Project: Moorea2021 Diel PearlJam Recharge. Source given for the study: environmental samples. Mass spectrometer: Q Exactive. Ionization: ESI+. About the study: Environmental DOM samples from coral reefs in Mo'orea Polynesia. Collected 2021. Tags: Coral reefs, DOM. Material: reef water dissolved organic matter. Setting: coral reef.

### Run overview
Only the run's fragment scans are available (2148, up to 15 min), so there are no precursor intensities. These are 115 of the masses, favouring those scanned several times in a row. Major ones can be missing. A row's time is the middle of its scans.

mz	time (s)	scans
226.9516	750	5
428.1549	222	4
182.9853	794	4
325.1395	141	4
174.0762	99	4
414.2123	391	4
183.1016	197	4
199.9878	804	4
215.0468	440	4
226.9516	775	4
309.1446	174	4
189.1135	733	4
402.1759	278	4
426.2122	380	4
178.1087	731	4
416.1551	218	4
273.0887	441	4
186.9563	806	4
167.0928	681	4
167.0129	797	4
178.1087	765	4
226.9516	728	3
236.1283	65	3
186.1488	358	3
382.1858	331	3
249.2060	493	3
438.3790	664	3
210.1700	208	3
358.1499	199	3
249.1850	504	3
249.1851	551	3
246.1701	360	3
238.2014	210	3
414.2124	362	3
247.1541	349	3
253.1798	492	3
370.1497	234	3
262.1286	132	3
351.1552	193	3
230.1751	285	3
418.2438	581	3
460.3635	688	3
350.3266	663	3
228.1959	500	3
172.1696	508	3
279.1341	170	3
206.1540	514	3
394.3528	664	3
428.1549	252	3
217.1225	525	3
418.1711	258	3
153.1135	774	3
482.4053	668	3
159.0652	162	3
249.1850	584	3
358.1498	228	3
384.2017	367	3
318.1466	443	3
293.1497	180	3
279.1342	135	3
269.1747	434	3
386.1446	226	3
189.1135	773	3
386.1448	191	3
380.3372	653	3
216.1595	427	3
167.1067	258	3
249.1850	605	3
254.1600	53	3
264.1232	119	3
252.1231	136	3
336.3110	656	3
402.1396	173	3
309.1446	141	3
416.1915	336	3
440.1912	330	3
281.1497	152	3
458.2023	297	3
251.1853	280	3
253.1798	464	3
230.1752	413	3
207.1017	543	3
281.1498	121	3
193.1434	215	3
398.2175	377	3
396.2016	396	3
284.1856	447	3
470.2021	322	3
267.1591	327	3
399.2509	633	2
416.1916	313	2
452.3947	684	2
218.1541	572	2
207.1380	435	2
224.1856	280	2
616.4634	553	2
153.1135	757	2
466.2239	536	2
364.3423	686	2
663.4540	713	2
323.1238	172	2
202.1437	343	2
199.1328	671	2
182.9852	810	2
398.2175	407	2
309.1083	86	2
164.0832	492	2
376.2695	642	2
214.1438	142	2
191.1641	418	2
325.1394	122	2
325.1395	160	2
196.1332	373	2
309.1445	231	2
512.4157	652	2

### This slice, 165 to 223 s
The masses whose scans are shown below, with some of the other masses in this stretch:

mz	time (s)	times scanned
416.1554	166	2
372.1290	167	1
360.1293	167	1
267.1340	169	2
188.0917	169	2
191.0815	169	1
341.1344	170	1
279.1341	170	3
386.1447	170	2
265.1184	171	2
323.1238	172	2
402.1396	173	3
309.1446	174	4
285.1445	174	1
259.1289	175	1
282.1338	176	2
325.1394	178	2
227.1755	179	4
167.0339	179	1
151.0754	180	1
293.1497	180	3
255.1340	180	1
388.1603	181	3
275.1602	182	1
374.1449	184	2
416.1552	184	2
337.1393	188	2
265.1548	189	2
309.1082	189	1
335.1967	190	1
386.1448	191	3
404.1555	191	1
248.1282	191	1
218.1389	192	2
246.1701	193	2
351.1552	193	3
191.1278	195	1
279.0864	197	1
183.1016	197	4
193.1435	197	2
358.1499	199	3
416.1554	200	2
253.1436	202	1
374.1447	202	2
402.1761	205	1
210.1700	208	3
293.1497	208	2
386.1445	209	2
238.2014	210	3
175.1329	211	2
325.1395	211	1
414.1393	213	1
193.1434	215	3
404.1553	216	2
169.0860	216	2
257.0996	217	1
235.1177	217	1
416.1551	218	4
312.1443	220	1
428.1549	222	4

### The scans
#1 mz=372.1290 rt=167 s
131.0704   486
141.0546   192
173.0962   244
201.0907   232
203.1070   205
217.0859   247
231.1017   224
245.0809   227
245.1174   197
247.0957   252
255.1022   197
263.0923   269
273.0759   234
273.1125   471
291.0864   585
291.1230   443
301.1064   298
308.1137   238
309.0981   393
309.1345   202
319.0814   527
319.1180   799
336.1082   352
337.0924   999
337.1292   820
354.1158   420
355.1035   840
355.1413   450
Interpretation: Ion formula C16H22NO9+; adduct and structure open.
Peak assignments:
131.0704 C6H11O3+
141.0546 C7H9O3+
173.0962 C12H13O+
201.0907 C13H13O2+
203.1070 C13H15O2+
217.0859 C13H13O3+
231.1017 C14H15O3+
245.0809 C14H13O4+
245.1174 C15H17O3+
247.0957 C14H15O4+
263.0923 C14H15O5+
273.0759 C15H13O5+
291.0864 C15H15O6+
308.1137 C15H18NO6+ (CH2O2 + H2O lost)
319.0814 C16H15O7+ (2 H2O + NH3 lost)
336.1082 C16H18NO7+ (2 H2O lost)
337.0924 C16H17O8+ (H2O + NH3 lost)
355.1035 C16H19O9+ (NH3 lost)

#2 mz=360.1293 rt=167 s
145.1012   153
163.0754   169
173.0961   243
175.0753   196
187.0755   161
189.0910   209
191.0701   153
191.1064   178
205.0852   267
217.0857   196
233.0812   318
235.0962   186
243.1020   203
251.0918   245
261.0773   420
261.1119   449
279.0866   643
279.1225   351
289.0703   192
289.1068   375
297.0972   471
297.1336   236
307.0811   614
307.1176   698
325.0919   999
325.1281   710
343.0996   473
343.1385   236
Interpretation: Likely formula C15H18O9 ([M+NH4]+, ion C15H22NO9+).
Peak assignments:
145.1012 C11H13+
163.0754 C10H11O2+
173.0961 C12H13O+
175.0753 C11H11O2+
187.0755 C12H11O2+
189.0910 C12H13O2+
191.0701 C11H11O3+
191.1064 C12H15O2+
205.0852 C12H13O3+
217.0857 C13H13O3+
233.0812 C13H13O4+
235.0962 C13H15O4+
251.0918 C13H15O5+
279.0866 C14H15O6+
289.0703 C15H13O6+
297.0972 C14H17O7+ (CH5NO2 lost)
307.0811 C15H15O7+ (2 H2O + NH3 lost)
325.0919 C15H17O8+ (H2O + NH3 lost)

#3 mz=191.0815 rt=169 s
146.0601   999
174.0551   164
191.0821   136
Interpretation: Ion formula C10H11N2O2+; adduct and structure open.
Structure candidates, most likely first:
Quinoline-3-carboxylic acid, O=C(O)c1cnc2ccccc2c1 as [M+NH4]+, p=0.26
6-hydroxy-1H-indole-3-acetamide, NC(=O)Cc1c[nH]c2cc(O)ccc12 as [M+H]+, p=0.05
none of these, p=0.69
Peak assignments:
146.0601 C9H8NO+ (CH3NO lost)
174.0551 C10H8NO2+ (NH3 lost)
191.0821 C10H11N2O2+ (precursor)

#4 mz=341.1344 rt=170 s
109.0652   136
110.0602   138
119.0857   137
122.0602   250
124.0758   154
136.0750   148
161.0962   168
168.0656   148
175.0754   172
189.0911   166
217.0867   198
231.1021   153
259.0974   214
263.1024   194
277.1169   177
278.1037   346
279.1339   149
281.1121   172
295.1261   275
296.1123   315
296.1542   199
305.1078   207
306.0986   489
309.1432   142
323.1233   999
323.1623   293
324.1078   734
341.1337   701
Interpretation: Ion formula C15H21N2O7+; adduct and structure open.
Peak assignments:
109.0652 C7H9O+
110.0602 C6H8NO+
119.0857 C9H11+
122.0602 C7H8NO+
124.0758 C7H10NO+
136.0750 C8H10NO+
161.0962 C11H13O+
168.0656 C8H10NO3+
175.0754 C11H11O2+
189.0911 C12H13O2+
217.0867 C13H13O3+
231.1021 C14H15O3+
263.1024 C13H15N2O4+ (C2H6O3 lost)
279.1339 C14H19N2O4+ (CH2O3 lost)
296.1123 C14H18NO6+ (CH3NO lost)
323.1233 C15H19N2O6+ (H2O lost)
324.1078 C15H18NO7+ (NH3 lost)
341.1337 C15H21N2O7+ (precursor)

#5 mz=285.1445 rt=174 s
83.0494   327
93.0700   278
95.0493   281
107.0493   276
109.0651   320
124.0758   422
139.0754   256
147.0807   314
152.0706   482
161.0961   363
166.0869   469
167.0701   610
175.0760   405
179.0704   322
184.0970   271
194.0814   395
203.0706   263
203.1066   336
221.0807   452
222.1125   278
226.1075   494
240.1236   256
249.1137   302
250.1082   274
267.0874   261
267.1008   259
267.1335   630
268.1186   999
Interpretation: Ion formula C13H21N2O5+; adduct and structure open.
Peak assignments:
83.0494 C5H7O+
93.0700 C7H9+
95.0493 C6H7O+
107.0493 C7H7O+
109.0651 C7H9O+
124.0758 C7H10NO+
139.0754 C8H11O2+
147.0807 C10H11O+
152.0706 C8H10NO2+
161.0961 C11H13O+
166.0869 C9H12NO2+
167.0701 C9H11O3+
175.0760 C11H11O2+
179.0704 C10H11O3+
184.0970 C9H14NO3+
194.0814 C10H12NO3+ (C3H9NO2 lost)
203.0706 C12H11O3+
221.0807 C12H13O4+
222.1125 C12H16NO3+ (CH5NO2 lost)
226.1075 C11H16NO4+ (C2H5NO lost)
240.1236 C12H18NO4+ (CH3NO lost)
250.1082 C13H16NO4+ (H2O + NH3 lost)
267.1335 C13H19N2O4+ (H2O lost)
268.1186 C13H18NO5+ (NH3 lost)

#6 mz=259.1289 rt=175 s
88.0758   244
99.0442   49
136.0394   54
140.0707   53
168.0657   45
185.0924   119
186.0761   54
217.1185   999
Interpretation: Likely formula C11H18N2O5 ([M+H]+, ion C11H19N2O5+).
Peak assignments:
88.0758 C4H10NO+
99.0442 C5H7O2+
136.0394 C7H6NO2+
140.0707 C7H10NO2+
168.0657 C8H10NO3+ (C3H9NO2 lost)
185.0924 C8H13N2O3+ (C3H6O2 lost)
186.0761 C8H12NO4+ (C3H7NO lost)
217.1185 C9H17N2O4+ (C2H2O lost)

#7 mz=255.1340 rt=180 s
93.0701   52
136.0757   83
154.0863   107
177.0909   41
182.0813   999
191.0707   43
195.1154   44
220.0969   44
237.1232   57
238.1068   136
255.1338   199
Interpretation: Ion formula C12H19N2O4+; adduct and structure open.
Peak assignments:
93.0701 C7H9+
136.0757 C8H10NO+
154.0863 C8H12NO2+
177.0909 C11H13O2+ (CH6N2O2 lost)
182.0813 C9H12NO3+ (C3H7NO lost)
191.0707 C11H11O3+
220.0969 C12H14NO3+ (H2O + NH3 lost)
237.1232 C12H17N2O3+ (H2O lost)
238.1068 C12H16NO4+ (NH3 lost)
255.1338 C12H19N2O4+ (precursor)

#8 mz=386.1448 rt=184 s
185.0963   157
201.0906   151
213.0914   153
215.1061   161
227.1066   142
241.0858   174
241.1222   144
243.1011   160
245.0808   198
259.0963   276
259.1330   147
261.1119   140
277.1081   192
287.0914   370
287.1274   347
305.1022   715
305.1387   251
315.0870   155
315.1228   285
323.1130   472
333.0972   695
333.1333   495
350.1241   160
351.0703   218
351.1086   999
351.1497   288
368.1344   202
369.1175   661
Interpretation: Ion formula C17H24NO9+; adduct and structure open.
Peak assignments:
185.0963 C13H13O+
201.0906 C13H13O2+
213.0914 C14H13O2+
215.1061 C14H15O2+
227.1066 C15H15O2+
241.0858 C15H13O3+
241.1222 C16H17O2+
243.1011 C15H15O3+
245.0808 C14H13O4+
259.0963 C15H15O4+
259.1330 C16H19O3+
261.1119 C15H17O4+
277.1081 C15H17O5+
287.0914 C16H15O5+
305.1022 C16H17O6+
315.0870 C17H15O6+
323.1130 C16H19O7+ (CH5NO2 lost)
333.0972 C17H17O7+ (2 H2O + NH3 lost)
350.1241 C17H20NO7+ (2 H2O lost)
351.1086 C17H19O8+ (H2O + NH3 lost)
368.1344 C17H22NO8+ (H2O lost)
369.1175 C17H21O9+ (NH3 lost)

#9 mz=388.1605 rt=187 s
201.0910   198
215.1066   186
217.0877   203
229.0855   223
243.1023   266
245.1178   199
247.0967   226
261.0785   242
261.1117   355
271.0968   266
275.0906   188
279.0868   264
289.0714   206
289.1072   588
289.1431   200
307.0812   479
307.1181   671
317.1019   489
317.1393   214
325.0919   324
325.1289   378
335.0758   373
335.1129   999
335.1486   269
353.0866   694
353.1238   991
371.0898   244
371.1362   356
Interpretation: Likely formula C17H22O9 ([M+NH4]+, ion C17H26NO9+).
Peak assignments:
201.0910 C13H13O2+
215.1066 C14H15O2+
229.0855 C14H13O3+
243.1023 C15H15O3+
245.1178 C15H17O3+
247.0967 C14H15O4+
261.1117 C15H17O4+
271.0968 C16H15O4+
275.0906 C15H15O5+
279.0868 C14H15O6+
289.0714 C15H13O6+
289.1072 C16H17O5+
307.0812 C15H15O7+
307.1181 C16H19O6+
317.1019 C17H17O6+
325.0919 C15H17O8+
325.1289 C16H21O7+ (CH5NO2 lost)
335.1129 C17H19O7+ (2 H2O + NH3 lost)
353.1238 C17H21O8+ (H2O + NH3 lost)

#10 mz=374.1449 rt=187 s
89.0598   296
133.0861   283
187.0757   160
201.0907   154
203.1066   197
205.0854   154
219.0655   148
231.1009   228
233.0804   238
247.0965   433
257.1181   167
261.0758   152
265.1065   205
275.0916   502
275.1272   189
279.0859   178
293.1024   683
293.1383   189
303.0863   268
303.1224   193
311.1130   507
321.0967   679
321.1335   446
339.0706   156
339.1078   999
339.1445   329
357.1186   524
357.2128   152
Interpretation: Ion formula C16H24NO9+; adduct and structure open.
Peak assignments:
89.0598 C4H9O2+
133.0861 C6H13O3+
187.0757 C12H11O2+
201.0907 C13H13O2+
203.1066 C13H15O2+
205.0854 C12H13O3+
231.1009 C14H15O3+
233.0804 C13H13O4+
247.0965 C14H15O4+
261.0758 C14H13O5+
265.1065 C14H17O5+
275.0916 C15H15O5+
279.0859 C14H15O6+
293.1024 C15H17O6+
303.0863 C16H15O6+
311.1130 C15H19O7+ (CH5NO2 lost)
321.0967 C16H17O7+ (2 H2O + NH3 lost)
339.1078 C16H19O8+ (H2O + NH3 lost)
357.1186 C16H21O9+ (NH3 lost)

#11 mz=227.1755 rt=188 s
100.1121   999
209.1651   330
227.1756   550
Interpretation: Ion formula C12H23N2O2+; adduct and structure open.
Peak assignments:
100.1121 C6H14N+
209.1651 C12H21N2O+ (H2O lost)
227.1756 C12H23N2O2+ (precursor)

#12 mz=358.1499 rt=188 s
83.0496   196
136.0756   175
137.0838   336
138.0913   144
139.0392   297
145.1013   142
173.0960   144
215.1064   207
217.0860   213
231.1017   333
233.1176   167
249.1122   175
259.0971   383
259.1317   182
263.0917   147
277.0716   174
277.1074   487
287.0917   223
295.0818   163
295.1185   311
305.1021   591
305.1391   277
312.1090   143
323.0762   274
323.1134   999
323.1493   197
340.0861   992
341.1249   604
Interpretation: Ion formula C16H24NO8+; adduct and structure open.
Peak assignments:
83.0496 C5H7O+
139.0392 C7H7O3+
145.1013 C11H13+
173.0960 C12H13O+
215.1064 C14H15O2+
217.0860 C13H13O3+
231.1017 C14H15O3+
233.1176 C14H17O3+
249.1122 C14H17O4+
259.0971 C15H15O4+
263.0917 C14H15O5+
277.0716 C14H13O6+
277.1074 C15H17O5+
287.0917 C16H15O5+
295.0818 C14H15O7+
295.1185 C15H19O6+ (CH5NO2 lost)
305.1021 C16H17O6+ (2 H2O + NH3 lost)
312.1090 C14H18NO7+ (C2H6O lost)
323.1134 C16H19O7+ (H2O + NH3 lost)

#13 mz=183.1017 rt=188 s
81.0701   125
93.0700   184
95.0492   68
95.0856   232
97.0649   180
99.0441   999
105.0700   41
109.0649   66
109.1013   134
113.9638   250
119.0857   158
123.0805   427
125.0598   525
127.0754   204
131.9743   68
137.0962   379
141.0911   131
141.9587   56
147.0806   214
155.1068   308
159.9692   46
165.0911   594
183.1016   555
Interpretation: Ion formula C10H15O3+; adduct and structure open.
Peak assignments:
81.0701 C6H9+
93.0700 C7H9+ (C3H6O3 lost)
95.0492 C6H7O+ (C4H8O2 lost)
95.0856 C7H11+ (C3H4O3 lost)
97.0649 C6H9O+ (C4H6O2 lost)
99.0441 C5H7O2+ (C5H8O lost)
105.0700 C8H9+ (C2H6O3 lost)
109.0649 C7H9O+ (C3H6O2 lost)
109.1013 C8H13+ (C2H2O3 lost)
119.0857 C9H11+ (CH2O2 + H2O lost)
123.0805 C8H11O+ (C2H4O2 lost)
125.0598 C7H9O2+ (C3H6O lost)
127.0754 C7H11O2+ (C3H4O lost)
137.0962 C9H13O+ (CH2O2 lost)
141.0911 C8H13O2+ (C2H2O lost)
147.0806 C10H11O+ (2 H2O lost)
155.1068 C9H15O2+ (CO lost)
165.0911 C10H13O2+ (H2O lost)
183.1016 C10H15O3+ (precursor)

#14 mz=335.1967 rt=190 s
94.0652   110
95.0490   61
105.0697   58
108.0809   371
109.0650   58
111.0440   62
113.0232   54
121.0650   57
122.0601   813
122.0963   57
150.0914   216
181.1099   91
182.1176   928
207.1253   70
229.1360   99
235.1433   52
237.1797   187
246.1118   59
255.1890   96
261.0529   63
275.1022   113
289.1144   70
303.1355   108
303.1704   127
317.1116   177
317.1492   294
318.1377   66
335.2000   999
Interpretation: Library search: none. Tentative formulas, best first: C18H27N2O4+ 0.30. Losses from the precursor: CH4O to 303.1704. By mass alone: 150.0914 C9H12NO+, 122.0963 C8H12N+, 122.0601 C7H8NO+, 121.0650 C8H9O+, 113.0232 C5H5O3+, 111.0440 C6H7O2+, 109.0650 C7H9O+, 108.0809 C7H10N+, 105.0697 C8H9+, 95.0490 C6H7O+, 94.0652 C6H8N+.

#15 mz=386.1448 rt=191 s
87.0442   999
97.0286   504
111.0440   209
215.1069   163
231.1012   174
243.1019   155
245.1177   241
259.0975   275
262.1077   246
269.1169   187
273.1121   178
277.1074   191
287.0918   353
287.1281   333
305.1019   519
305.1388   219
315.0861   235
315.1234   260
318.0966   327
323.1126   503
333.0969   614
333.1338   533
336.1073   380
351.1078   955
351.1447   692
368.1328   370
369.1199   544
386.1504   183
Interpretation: Ion formula C17H24NO9+; adduct and structure open.
Peak assignments:
87.0442 C4H7O2+
97.0286 C5H5O2+
111.0440 C6H7O2+
215.1069 C14H15O2+
231.1012 C14H15O3+
243.1019 C15H15O3+
245.1177 C15H17O3+
259.0975 C15H15O4+
262.1077 C14H16NO4+
273.1121 C16H17O4+
277.1074 C15H17O5+
287.0918 C16H15O5+
305.1019 C16H17O6+
315.0861 C17H15O6+
318.0966 C16H16NO6+
323.1126 C16H19O7+ (CH5NO2 lost)
333.0969 C17H17O7+ (2 H2O + NH3 lost)
336.1073 C16H18NO7+
351.1078 C17H19O8+ (H2O + NH3 lost)

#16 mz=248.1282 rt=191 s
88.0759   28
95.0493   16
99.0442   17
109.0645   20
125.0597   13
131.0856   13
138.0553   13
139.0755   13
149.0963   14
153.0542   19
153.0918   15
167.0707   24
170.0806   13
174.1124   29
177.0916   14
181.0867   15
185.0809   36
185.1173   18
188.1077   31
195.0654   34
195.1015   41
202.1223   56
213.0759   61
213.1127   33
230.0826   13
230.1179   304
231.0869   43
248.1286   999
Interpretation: Ion formula C14H18NO3+; adduct and structure open.
Peak assignments:
88.0759 C4H10NO+
95.0493 C6H7O+
99.0442 C5H7O2+
109.0645 C7H9O+
125.0597 C7H9O2+
131.0856 C10H11+
138.0553 C7H8NO2+
139.0755 C8H11O2+
149.0963 C10H13O+ (C4H5NO2 lost)
153.0542 C8H9O3+ (C6H9N lost)
153.0918 C9H13O2+ (C5H5NO lost)
167.0707 C9H11O3+ (C5H7N lost)
170.0806 C8H12NO3+ (C6H6 lost)
177.0916 C11H13O2+ (C3H5NO lost)
181.0867 C10H13O3+ (C4H5N lost)
188.1077 C12H14NO+ (C2H4O2 lost)
195.1015 C11H15O3+ (C3H3N lost)
202.1223 C13H16NO+ (CH2O2 lost)
230.1179 C14H16NO2+ (H2O lost)
248.1286 C14H18NO3+ (precursor)

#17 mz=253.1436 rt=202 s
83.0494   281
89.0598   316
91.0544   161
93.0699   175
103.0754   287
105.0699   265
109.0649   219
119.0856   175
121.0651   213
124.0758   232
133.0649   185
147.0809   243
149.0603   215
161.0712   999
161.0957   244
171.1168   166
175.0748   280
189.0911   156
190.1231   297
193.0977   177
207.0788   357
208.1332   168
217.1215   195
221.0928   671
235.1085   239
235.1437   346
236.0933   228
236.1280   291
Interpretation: Best ion formula, uncertain: C14H21O4+.
Peak assignments:
83.0494 C5H7O+
91.0544 C7H7+
93.0699 C7H9+
103.0754 C5H11O2+
105.0699 C8H9+
109.0649 C7H9O+
119.0856 C9H11+
121.0651 C8H9O+
133.0649 C9H9O+
147.0809 C10H11O+
149.0603 C9H9O2+
161.0957 C11H13O+ (C3H8O3 lost)
171.1168 C13H15+
175.0748 C11H11O2+
189.0911 C12H13O2+
217.1215 C14H17O2+ (2 H2O lost)

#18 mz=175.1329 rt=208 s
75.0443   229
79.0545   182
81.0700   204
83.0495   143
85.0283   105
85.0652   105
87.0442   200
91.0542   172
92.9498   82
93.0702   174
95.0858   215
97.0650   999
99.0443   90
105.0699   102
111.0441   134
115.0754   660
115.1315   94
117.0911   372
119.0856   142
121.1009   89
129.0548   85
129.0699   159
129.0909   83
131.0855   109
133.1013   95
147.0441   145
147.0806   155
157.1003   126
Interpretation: Likely formula C9H18O3 ([M+H]+, ion C9H19O3+).
Peak assignments:
75.0443 C3H7O2+
79.0545 C6H7+
81.0700 C6H9+
83.0495 C5H7O+
85.0283 C4H5O2+
85.0652 C5H9O+ (C4H10O2 lost)
87.0442 C4H7O2+ (C5H12O lost)
91.0542 C7H7+
93.0702 C7H9+
95.0858 C7H11+
97.0650 C6H9O+
105.0699 C8H9+
115.0754 C6H11O2+ (C3H8O lost)
117.0911 C6H13O2+ (C3H6O lost)
121.1009 C9H13+ (3 H2O lost)
129.0909 C7H13O2+ (C2H6O lost)

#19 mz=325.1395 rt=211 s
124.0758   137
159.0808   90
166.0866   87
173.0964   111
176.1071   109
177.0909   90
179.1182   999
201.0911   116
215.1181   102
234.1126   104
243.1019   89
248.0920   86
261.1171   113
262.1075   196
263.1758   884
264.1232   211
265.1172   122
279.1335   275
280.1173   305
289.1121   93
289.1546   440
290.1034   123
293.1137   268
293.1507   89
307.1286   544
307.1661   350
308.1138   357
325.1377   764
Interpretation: Ion formula C15H21N2O6+; adduct and structure open. A better scan would help confirm this.
Peak assignments:
124.0758 C7H10NO+
159.0808 C11H11O+
166.0866 C9H12NO2+
173.0964 C12H13O+
176.1071 C11H14NO+
177.0909 C11H13O2+
179.1182 C10H15N2O+
201.0911 C13H13O2+
215.1181 C13H15N2O+
234.1126 C13H16NO3+ (C2H5NO3 lost)
248.0920 C13H14NO4+ (C2H7NO2 lost)
262.1075 C14H16NO4+ (CH5NO2 lost)
264.1232 C14H18NO4+ (CH3NO2 lost)
279.1335 C14H19N2O4+ (CH2O2 lost)
280.1173 C14H18NO5+ (CH3NO lost)
290.1034 C15H16NO5+ (H2O + NH3 lost)
293.1137 C14H17N2O5+ (CH4O lost)
307.1286 C15H19N2O5+ (H2O lost)
308.1138 C15H18NO6+ (NH3 lost)
325.1377 C15H21N2O6+ (precursor)

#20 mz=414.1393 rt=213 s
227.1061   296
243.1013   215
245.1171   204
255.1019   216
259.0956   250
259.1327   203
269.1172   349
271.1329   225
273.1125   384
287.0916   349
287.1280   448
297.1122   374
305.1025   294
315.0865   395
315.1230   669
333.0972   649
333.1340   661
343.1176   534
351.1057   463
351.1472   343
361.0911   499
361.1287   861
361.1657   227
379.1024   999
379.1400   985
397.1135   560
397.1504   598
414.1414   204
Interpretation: Likely formula C18H20O10 ([M+NH4]+, ion C18H24NO10+).
Peak assignments:
227.1061 C15H15O2+
243.1013 C15H15O3+
245.1171 C15H17O3+
255.1019 C16H15O3+
259.1327 C16H19O3+
269.1172 C17H17O3+
271.1329 C17H19O3+
273.1125 C16H17O4+
287.0916 C16H15O5+
287.1280 C17H19O4+
305.1025 C16H17O6+
315.0865 C17H15O6+
333.0972 C17H17O7+
361.0911 C18H17O8+ (2 H2O + NH3 lost)
379.1024 C18H19O9+ (H2O + NH3 lost)
397.1135 C18H21O10+ (NH3 lost)
414.1414 C18H24NO10+ (precursor)

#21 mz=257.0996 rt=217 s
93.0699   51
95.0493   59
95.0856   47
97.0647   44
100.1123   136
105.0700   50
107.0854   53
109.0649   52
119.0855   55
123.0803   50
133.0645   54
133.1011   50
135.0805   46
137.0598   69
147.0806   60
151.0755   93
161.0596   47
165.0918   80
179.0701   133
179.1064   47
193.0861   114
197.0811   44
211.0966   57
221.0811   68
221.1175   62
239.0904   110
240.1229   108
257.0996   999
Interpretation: Likely formula C10H18O6 ([M+Na]+, ion C10H18NaO6+). Another ion of the same compound would help confirm this.
Peak assignments:
93.0699 C7H9+
95.0493 C6H7O+
95.0856 C7H11+
97.0647 C6H9O+
105.0700 C8H9+
107.0854 C8H11+
109.0649 C7H9O+
119.0855 C9H11+
123.0803 C8H11O+
133.0645 C9H9O+
135.0805 C9H11O+
137.0598 C8H9O2+
151.0755 C9H11O2+
161.0596 C10H9O2+
165.0918 C10H13O2+
179.0701 C10H11O3+
197.0811 C10H13O4+
257.0996 C10H18NaO6+ (precursor)

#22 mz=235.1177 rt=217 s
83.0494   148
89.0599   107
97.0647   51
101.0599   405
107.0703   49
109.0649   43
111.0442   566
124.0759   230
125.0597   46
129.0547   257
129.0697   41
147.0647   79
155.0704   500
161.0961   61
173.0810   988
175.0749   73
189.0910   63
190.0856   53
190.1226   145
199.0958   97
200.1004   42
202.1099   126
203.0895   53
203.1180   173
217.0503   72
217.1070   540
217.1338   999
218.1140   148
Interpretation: Comes out with scan 21, and the two masses fit one molecule, C10H18O6, as [M+Na]+ there and [M+H]+ here. The ion is then C10H19O6+.
Peak assignments:
83.0494 C5H7O+
89.0599 C4H9O2+
97.0647 C6H9O+
101.0599 C5H9O2+
107.0703 C4H11O3+
109.0649 C7H9O+
111.0442 C6H7O2+
125.0597 C7H9O2+
129.0547 C6H9O3+
147.0647 C6H11O4+ (C4H8O2 lost)
155.0704 C8H11O3+
173.0810 C8H13O4+ (C2H6O2 lost)
199.0958 C10H15O4+ (2 H2O lost)
217.1070 C10H17O5+ (H2O lost)

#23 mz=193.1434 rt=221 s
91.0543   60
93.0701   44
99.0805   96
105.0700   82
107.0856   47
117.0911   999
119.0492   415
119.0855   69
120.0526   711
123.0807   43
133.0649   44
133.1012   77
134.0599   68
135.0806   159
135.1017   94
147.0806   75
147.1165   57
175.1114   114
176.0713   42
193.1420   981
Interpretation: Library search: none. Formula: undetermined. By mass alone: 135.1017 C6H15O3+, 117.0911 C6H13O2+.

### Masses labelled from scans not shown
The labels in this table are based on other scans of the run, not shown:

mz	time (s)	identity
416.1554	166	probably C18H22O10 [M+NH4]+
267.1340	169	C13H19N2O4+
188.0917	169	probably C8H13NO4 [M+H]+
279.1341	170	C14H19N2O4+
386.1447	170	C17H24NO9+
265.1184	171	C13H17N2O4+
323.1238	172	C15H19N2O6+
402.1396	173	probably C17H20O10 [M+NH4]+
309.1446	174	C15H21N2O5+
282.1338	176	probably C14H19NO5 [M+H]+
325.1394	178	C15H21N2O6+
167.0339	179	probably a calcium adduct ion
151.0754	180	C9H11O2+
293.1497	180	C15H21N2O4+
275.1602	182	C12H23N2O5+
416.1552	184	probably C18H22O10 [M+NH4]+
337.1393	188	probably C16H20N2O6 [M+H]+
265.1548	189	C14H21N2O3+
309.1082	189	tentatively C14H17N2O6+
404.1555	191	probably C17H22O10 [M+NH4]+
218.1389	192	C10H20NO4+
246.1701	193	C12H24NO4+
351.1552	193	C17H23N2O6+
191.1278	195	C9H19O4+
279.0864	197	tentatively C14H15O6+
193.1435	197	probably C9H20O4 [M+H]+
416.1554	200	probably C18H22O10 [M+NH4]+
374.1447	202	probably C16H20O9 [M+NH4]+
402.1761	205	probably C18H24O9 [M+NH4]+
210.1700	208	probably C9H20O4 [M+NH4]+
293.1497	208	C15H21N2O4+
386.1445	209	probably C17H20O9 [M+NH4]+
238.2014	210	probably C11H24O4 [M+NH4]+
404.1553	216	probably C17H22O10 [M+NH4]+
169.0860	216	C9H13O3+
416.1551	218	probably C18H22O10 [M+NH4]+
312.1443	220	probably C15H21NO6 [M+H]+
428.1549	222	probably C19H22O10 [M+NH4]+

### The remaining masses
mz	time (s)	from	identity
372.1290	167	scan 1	C16H22NO9+
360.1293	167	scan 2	probably C15H18O9 [M+NH4]+
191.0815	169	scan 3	C10H11N2O2+
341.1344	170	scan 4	C15H21N2O7+
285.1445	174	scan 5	C13H21N2O5+
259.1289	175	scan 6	probably C11H18N2O5 [M+H]+
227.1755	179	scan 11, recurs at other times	C12H23N2O2+ (perhaps background, or a peak's tail)
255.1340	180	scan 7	C12H19N2O4+
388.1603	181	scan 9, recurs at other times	probably C17H22O9 [M+NH4]+ (perhaps background, or a peak's tail)
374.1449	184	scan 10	C16H24NO9+
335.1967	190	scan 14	unknown
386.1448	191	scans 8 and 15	C17H24NO9+
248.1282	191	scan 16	C14H18NO3+
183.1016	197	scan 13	C10H15O3+
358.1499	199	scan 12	C16H24NO8+
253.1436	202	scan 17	tentatively C14H21O4+
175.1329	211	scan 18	probably C9H18O3 [M+H]+
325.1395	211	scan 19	probably C15H21N2O6+
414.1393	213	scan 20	probably C18H20O10 [M+NH4]+
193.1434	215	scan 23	unknown
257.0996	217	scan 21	probably C10H18O6 [M+Na]+
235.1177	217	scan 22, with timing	probably [M+H]+ of the molecule that gives 257.0996 (C10H18O6)

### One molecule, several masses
- At 217 s, 2 masses probably come from one molecule, C10H18O6: 257.0996 [M+Na]+ and 235.1177 [M+H]+.